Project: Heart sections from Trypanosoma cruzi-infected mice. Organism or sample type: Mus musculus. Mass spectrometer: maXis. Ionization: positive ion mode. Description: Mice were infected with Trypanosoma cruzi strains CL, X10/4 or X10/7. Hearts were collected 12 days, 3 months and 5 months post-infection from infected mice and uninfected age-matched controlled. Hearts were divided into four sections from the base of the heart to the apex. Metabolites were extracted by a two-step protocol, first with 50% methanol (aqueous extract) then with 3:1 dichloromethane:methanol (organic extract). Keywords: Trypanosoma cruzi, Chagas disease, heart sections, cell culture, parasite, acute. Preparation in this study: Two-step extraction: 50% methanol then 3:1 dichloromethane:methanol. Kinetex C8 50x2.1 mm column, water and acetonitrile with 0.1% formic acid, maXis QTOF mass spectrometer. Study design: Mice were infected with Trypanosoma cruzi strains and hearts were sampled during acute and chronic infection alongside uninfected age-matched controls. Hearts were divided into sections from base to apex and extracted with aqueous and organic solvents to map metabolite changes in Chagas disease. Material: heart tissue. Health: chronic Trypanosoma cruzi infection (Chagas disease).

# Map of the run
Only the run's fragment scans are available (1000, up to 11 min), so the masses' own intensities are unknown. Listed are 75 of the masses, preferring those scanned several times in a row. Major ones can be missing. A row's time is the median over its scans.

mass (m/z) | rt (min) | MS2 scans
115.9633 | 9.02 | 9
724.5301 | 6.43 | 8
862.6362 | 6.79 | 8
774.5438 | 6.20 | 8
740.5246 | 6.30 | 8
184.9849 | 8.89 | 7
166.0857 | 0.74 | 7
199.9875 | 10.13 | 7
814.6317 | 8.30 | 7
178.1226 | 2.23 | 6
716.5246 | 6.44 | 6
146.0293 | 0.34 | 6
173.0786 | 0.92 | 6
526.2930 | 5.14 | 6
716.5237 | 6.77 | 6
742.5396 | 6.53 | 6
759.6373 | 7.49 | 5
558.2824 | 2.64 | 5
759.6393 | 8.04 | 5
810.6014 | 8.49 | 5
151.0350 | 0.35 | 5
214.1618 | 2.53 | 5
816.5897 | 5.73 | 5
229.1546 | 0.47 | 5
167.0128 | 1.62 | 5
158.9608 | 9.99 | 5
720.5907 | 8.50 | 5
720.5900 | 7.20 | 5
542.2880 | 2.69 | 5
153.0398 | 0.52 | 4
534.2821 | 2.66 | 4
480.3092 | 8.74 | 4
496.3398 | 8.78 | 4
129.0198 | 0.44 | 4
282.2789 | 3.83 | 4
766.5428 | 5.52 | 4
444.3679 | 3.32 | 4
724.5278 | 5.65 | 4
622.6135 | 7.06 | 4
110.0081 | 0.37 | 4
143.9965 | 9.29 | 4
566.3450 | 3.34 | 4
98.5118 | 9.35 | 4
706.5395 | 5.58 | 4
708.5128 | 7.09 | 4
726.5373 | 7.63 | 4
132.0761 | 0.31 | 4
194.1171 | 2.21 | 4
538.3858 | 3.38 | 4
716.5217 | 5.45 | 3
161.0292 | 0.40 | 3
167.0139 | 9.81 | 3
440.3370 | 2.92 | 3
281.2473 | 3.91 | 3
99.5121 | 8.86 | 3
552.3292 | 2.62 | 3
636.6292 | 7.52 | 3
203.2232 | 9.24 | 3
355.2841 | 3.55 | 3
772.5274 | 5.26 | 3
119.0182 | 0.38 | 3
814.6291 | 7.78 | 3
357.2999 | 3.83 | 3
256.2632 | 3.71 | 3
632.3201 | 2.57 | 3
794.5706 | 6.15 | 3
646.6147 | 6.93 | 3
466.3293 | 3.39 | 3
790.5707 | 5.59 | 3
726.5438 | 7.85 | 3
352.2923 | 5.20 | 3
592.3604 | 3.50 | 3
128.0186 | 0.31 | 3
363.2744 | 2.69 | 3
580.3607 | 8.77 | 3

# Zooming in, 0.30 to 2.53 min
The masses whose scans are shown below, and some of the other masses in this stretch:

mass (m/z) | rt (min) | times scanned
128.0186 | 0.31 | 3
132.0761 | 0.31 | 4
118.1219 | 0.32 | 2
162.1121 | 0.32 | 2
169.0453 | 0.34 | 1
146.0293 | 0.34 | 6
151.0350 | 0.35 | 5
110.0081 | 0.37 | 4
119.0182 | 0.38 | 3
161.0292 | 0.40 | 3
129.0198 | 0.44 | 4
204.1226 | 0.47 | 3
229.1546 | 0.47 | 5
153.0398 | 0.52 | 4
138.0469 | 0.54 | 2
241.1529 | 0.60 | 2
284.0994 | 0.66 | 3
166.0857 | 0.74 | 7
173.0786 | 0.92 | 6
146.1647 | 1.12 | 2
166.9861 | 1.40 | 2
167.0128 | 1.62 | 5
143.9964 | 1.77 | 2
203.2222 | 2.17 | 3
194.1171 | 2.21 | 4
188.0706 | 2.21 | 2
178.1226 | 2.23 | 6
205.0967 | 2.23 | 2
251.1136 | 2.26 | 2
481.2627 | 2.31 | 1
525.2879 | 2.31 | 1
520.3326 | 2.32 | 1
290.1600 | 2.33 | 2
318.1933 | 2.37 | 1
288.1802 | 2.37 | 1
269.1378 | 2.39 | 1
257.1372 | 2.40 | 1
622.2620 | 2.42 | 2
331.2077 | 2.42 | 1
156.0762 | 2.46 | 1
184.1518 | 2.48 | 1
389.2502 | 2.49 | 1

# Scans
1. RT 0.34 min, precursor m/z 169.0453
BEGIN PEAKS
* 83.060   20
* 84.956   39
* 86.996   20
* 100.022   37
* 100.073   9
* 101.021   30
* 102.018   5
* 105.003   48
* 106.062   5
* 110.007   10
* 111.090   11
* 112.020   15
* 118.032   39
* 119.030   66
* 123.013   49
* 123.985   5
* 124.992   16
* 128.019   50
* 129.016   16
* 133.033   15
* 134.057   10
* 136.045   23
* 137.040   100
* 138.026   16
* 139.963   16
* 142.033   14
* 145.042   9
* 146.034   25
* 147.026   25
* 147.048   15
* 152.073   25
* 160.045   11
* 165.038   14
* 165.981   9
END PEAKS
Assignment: Neutral losses: HCN to 142.033. Small ions: 102.018 C3H4NO3+.

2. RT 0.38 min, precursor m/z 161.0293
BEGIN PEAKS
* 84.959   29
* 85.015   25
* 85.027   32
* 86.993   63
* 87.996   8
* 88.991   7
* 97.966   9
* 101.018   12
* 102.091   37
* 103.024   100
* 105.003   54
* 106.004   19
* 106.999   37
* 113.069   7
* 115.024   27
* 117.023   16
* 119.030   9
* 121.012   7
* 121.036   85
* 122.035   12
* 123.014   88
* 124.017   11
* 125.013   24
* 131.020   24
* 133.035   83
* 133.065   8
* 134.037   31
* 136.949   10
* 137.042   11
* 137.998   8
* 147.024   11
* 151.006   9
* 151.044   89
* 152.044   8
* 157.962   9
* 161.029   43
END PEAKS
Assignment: Neutral losses: CO to 133.035, CH2O2 to 115.024.

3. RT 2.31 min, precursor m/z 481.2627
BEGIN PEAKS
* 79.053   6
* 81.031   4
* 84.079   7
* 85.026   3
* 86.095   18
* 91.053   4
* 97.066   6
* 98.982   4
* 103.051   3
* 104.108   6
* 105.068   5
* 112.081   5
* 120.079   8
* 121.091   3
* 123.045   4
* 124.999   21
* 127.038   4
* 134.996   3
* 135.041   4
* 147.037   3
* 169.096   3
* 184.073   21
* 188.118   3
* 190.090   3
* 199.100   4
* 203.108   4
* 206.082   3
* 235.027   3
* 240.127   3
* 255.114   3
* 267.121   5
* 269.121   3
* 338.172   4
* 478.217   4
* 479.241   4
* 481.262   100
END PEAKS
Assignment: Small ions: 104.108 C5H14NO+, 86.095 C5H12N+, 84.079 C5H10N+. Commonly read as 104.108 (choline), 84.079 (lysine or pipecolate immonium), though other structures fit.

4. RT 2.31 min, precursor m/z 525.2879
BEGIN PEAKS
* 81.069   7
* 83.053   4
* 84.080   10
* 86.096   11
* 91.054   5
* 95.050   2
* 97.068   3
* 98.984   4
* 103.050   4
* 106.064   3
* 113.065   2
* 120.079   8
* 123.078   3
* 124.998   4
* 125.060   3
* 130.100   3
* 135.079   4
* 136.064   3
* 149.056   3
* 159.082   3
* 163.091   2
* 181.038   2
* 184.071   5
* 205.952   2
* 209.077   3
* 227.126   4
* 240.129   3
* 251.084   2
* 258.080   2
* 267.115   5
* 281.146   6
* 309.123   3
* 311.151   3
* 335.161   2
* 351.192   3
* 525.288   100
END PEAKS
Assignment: Small ions: 95.050 C6H7O+, 86.096 C5H12N+, 84.080 C5H10N+. Commonly read as 84.080 (lysine or pipecolate immonium), though other structures fit.

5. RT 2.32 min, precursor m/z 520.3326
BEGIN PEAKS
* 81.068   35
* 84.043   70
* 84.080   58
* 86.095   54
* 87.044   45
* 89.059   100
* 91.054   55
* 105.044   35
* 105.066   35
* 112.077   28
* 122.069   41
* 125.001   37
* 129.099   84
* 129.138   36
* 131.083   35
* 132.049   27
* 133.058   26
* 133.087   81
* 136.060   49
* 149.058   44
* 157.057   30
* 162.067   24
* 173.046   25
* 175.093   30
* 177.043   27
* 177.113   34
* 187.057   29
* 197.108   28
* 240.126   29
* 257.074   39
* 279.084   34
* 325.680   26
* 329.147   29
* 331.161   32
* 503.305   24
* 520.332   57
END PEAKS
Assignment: Best ion formula, uncertain: C22H50NO12+.
Peak formulas, by exact mass:
m/z 520.332 C22H50NO12+ precursor
m/z 503.305 C22H47O12+
m/z 331.161 C12H27O10+
m/z 187.057 C8H11O5+
m/z 149.058 C9H9O2+
m/z 131.083 C10H11+
m/z 91.054 C7H7+
m/z 89.059 C4H9O2+
m/z 87.044 C4H7O2+
m/z 81.068 C6H9+

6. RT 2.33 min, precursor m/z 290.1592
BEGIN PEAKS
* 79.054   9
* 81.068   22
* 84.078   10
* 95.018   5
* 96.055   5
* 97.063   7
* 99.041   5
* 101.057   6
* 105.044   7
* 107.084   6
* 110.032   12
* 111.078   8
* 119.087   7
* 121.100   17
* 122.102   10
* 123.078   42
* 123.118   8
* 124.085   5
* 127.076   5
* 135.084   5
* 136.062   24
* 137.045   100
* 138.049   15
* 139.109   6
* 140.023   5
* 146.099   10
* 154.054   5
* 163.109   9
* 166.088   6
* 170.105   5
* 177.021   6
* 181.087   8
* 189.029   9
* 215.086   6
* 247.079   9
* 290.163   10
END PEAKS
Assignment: Best ion formula, uncertain: C13H24NO6+. A better scan would help confirm this.
Peak formulas, by exact mass:
m/z 163.109 C11H15O+
m/z 137.045 C4H9O5+
m/z 127.076 C7H11O2+
m/z 123.078 C8H11O+
m/z 121.100 C9H13+
m/z 107.084 C8H11+
m/z 97.063 C6H9O+
m/z 81.068 C6H9+
m/z 79.054 C6H7+

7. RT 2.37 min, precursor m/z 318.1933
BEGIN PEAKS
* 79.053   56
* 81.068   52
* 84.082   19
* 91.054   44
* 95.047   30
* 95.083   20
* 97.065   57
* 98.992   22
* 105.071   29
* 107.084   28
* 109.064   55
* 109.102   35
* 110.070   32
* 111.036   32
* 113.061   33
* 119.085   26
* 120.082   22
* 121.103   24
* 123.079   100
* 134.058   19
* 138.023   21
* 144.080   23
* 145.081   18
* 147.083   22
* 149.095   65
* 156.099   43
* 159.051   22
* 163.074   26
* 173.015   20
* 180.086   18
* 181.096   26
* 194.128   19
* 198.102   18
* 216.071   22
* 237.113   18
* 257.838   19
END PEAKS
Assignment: Best ion formula, uncertain: C15H28NO6+. The call may need more than this one scan.
Peak formulas, by exact mass:
m/z 180.086 C6H14NO5+
m/z 163.074 C10H11O2+
m/z 156.099 C8H14NO2+
m/z 149.095 C10H13O+
m/z 123.079 C8H11O+
m/z 119.085 C9H11+
m/z 109.102 C8H13+
m/z 109.064 C7H9O+
m/z 107.084 C8H11+
m/z 105.071 C8H9+
m/z 97.065 C6H9O+
m/z 95.047 C6H7O+
m/z 91.054 C7H7+
m/z 81.068 C6H9+
m/z 79.053 C6H7+

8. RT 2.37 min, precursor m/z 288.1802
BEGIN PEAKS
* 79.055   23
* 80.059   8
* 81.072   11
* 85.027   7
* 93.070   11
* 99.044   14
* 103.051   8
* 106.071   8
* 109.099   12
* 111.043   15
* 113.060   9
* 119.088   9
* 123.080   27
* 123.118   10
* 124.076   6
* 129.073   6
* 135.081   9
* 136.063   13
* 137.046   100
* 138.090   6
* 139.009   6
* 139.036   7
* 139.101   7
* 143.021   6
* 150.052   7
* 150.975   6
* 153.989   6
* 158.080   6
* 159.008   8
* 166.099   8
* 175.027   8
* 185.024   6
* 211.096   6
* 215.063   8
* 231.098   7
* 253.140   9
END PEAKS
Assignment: Best ion formula, uncertain: C14H26NO5+.
Peak formulas, by exact mass:
m/z 253.140 C14H21O4+
m/z 211.096 C11H15O4+
m/z 158.080 C7H12NO3+
m/z 138.090 C8H12NO+
m/z 135.081 C9H11O+
m/z 124.076 C7H10NO+
m/z 123.080 C8H11O+
m/z 113.060 C6H9O2+
m/z 111.043 C6H7O2+
m/z 99.044 C5H7O2+
m/z 93.070 C7H9+
m/z 85.027 C4H5O2+
m/z 79.055 C6H7+

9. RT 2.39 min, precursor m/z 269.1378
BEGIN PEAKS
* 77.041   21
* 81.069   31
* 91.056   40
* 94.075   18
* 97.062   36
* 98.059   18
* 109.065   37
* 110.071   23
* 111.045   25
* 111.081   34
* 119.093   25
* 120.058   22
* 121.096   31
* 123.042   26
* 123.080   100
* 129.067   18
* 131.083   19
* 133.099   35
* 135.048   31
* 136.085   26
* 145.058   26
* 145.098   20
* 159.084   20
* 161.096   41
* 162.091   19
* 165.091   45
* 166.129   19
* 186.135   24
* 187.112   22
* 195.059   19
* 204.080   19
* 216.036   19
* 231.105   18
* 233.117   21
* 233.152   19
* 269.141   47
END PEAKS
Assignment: Best ion formula, uncertain: C14H21O5+. A better scan would help confirm this.

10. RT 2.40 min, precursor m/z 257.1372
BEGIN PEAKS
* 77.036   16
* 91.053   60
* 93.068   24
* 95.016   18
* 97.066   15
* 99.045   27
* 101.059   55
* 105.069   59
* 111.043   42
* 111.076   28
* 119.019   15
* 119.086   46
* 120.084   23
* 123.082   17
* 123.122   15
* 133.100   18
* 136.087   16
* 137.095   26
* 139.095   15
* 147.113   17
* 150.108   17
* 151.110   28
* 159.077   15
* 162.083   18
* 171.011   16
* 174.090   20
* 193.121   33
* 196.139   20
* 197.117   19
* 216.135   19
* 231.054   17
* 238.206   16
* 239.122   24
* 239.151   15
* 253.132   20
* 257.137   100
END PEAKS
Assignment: Best ion formula, uncertain: C13H21O5+.
Structure candidates for C13H20O5 [M+H]+, most likely first:
Negombatoperoxide b, CC(=O)C=CCC1(C)CCC(C(C)C(=O)O)OO1 (4%)
CCOC(=O)C1CC(=O)OC12CCOC(C)(C)C2 (4%)
dimethyl 9-hydroxybicyclo[3.3.1]nonane-1,5-dicarboxylate, COC(=O)C12CCCC(C(=O)OC)(CCC1)C2O (4%)
none of these (88%)
Peak formulas, by exact mass:
m/z 257.137 C13H21O5+ precursor
m/z 197.117 C11H17O3+
m/z 193.121 C12H17O2+
m/z 151.110 C10H15O+
m/z 137.095 C9H13O+
m/z 133.100 C10H13+
m/z 119.086 C9H11+
m/z 111.043 C6H7O2+
m/z 105.069 C8H9+
m/z 101.059 C5H9O2+
m/z 99.045 C5H7O2+
m/z 97.066 C6H9O+
m/z 93.068 C7H9+
m/z 91.053 C7H7+

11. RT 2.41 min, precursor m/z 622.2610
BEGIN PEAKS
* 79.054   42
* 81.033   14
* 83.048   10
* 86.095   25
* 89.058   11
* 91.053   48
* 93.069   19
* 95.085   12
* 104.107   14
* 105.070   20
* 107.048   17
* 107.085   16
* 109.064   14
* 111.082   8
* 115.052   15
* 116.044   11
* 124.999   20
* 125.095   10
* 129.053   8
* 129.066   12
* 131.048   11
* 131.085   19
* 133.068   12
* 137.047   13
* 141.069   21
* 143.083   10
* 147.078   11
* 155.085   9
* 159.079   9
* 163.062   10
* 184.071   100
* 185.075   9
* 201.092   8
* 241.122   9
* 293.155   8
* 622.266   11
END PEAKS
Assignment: Small ions: 107.085 C8H11+, 104.107 C5H14NO+, 89.058 C4H9O2+, 86.095 C5H12N+, 79.054 C6H7+.

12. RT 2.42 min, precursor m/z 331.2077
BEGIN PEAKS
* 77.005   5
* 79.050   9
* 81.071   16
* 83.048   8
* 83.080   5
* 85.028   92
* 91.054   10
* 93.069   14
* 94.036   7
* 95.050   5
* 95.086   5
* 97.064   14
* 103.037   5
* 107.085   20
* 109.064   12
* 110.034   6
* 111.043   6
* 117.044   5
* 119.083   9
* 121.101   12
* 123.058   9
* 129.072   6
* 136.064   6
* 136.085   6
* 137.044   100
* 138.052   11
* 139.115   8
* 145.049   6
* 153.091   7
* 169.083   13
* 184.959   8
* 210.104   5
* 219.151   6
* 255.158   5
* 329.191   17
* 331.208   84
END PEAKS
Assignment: Best ion formula, uncertain: C13H27N6O4+. The call may need more than this one scan.
Peak formulas, by exact mass:
m/z 331.208 C13H27N6O4+ precursor
m/z 153.091 C9H13O2+
m/z 137.044 C5H5N4O+
m/z 136.085 C7H10N3+
m/z 121.101 C9H13+
m/z 119.083 C9H11+
m/z 117.044 C7H5N2+
m/z 111.043 C6H7O2+
m/z 110.034 C4H4N3O+
m/z 109.064 C7H9O+
m/z 107.085 C8H11+
m/z 103.037 C4H7O3+
m/z 97.064 C6H9O+
m/z 95.086 C7H11+
m/z 95.050 C6H7O+
m/z 93.069 C7H9+
m/z 91.054 C7H7+
m/z 85.028 C4H5O2+
m/z 83.048 C5H7O+

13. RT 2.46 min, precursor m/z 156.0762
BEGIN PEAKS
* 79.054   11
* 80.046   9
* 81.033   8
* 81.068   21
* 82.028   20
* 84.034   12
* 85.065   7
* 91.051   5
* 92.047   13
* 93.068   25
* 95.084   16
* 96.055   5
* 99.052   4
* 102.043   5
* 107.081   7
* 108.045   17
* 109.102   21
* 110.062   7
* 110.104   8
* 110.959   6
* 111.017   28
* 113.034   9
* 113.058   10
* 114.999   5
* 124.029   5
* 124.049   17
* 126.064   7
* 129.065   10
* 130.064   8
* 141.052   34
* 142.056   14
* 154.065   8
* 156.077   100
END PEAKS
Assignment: Best ion formula, uncertain: C6H10N3O2+.

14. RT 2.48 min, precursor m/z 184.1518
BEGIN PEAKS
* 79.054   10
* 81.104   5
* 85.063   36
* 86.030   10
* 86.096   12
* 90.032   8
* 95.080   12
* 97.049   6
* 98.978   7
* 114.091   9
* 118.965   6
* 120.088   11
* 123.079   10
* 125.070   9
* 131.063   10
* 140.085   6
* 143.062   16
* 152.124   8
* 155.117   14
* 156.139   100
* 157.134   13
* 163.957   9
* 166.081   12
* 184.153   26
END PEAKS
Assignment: No annotation.

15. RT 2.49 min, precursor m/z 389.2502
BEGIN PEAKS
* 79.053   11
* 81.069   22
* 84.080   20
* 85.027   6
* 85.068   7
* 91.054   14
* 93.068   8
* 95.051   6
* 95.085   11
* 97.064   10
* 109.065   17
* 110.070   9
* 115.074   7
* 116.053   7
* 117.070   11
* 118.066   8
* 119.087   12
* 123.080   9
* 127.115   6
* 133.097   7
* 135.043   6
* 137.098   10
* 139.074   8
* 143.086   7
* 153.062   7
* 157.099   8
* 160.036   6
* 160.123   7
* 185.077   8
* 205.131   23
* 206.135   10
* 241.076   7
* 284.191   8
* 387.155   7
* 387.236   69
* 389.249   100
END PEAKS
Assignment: Small ions: 95.085 C7H11+, 84.080 C5H10N+. Commonly read as 84.080 (lysine or pipecolate immonium), though other structures fit.

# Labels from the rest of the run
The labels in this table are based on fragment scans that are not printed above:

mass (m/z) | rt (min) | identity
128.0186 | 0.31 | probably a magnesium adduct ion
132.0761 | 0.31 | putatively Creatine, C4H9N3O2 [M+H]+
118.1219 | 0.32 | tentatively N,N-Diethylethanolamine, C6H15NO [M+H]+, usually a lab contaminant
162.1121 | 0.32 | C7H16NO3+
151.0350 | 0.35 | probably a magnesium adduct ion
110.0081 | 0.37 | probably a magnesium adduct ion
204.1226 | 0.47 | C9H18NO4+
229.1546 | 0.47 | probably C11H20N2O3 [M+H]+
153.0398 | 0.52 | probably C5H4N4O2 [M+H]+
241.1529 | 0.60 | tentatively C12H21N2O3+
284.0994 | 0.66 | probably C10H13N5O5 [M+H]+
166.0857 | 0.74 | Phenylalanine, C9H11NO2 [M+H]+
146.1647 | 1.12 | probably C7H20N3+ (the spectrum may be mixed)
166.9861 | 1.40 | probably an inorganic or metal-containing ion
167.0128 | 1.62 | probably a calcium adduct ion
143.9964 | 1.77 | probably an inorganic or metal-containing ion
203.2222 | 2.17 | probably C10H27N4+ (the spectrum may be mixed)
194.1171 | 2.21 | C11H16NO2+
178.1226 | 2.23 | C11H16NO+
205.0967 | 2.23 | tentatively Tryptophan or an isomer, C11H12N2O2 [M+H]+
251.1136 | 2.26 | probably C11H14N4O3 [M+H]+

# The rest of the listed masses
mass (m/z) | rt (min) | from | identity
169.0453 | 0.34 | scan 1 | unlabelled
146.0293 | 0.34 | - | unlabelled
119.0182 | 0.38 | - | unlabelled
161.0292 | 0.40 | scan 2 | unlabelled
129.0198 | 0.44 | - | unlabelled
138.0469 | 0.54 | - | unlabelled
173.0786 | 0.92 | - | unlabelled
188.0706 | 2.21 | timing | probably [M+H-NH3]+ of the molecule that gives 205.0967 (tentatively Tryptophan or an isomer)
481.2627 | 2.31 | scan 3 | unlabelled
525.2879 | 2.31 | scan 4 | unlabelled
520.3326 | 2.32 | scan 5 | tentatively C22H50NO12+
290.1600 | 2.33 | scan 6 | tentatively C13H24NO6+
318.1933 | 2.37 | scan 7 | tentatively C15H28NO6+
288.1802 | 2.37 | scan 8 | tentatively C14H26NO5+
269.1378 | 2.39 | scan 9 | tentatively C14H21O5+
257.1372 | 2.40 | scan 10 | tentatively C13H21O5+
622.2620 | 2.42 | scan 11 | unlabelled
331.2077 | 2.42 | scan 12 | tentatively C13H27N6O4+
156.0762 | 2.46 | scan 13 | tentatively C6H10N3O2+
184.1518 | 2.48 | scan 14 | unlabelled
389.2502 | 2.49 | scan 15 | unlabelled

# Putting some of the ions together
- At 2.23 min, 2 masses probably come from one molecule, tentatively Tryptophan or an isomer (C11H12N2O2): 205.0967 [M+H]+ and 188.0706 [M+H-NH3]+.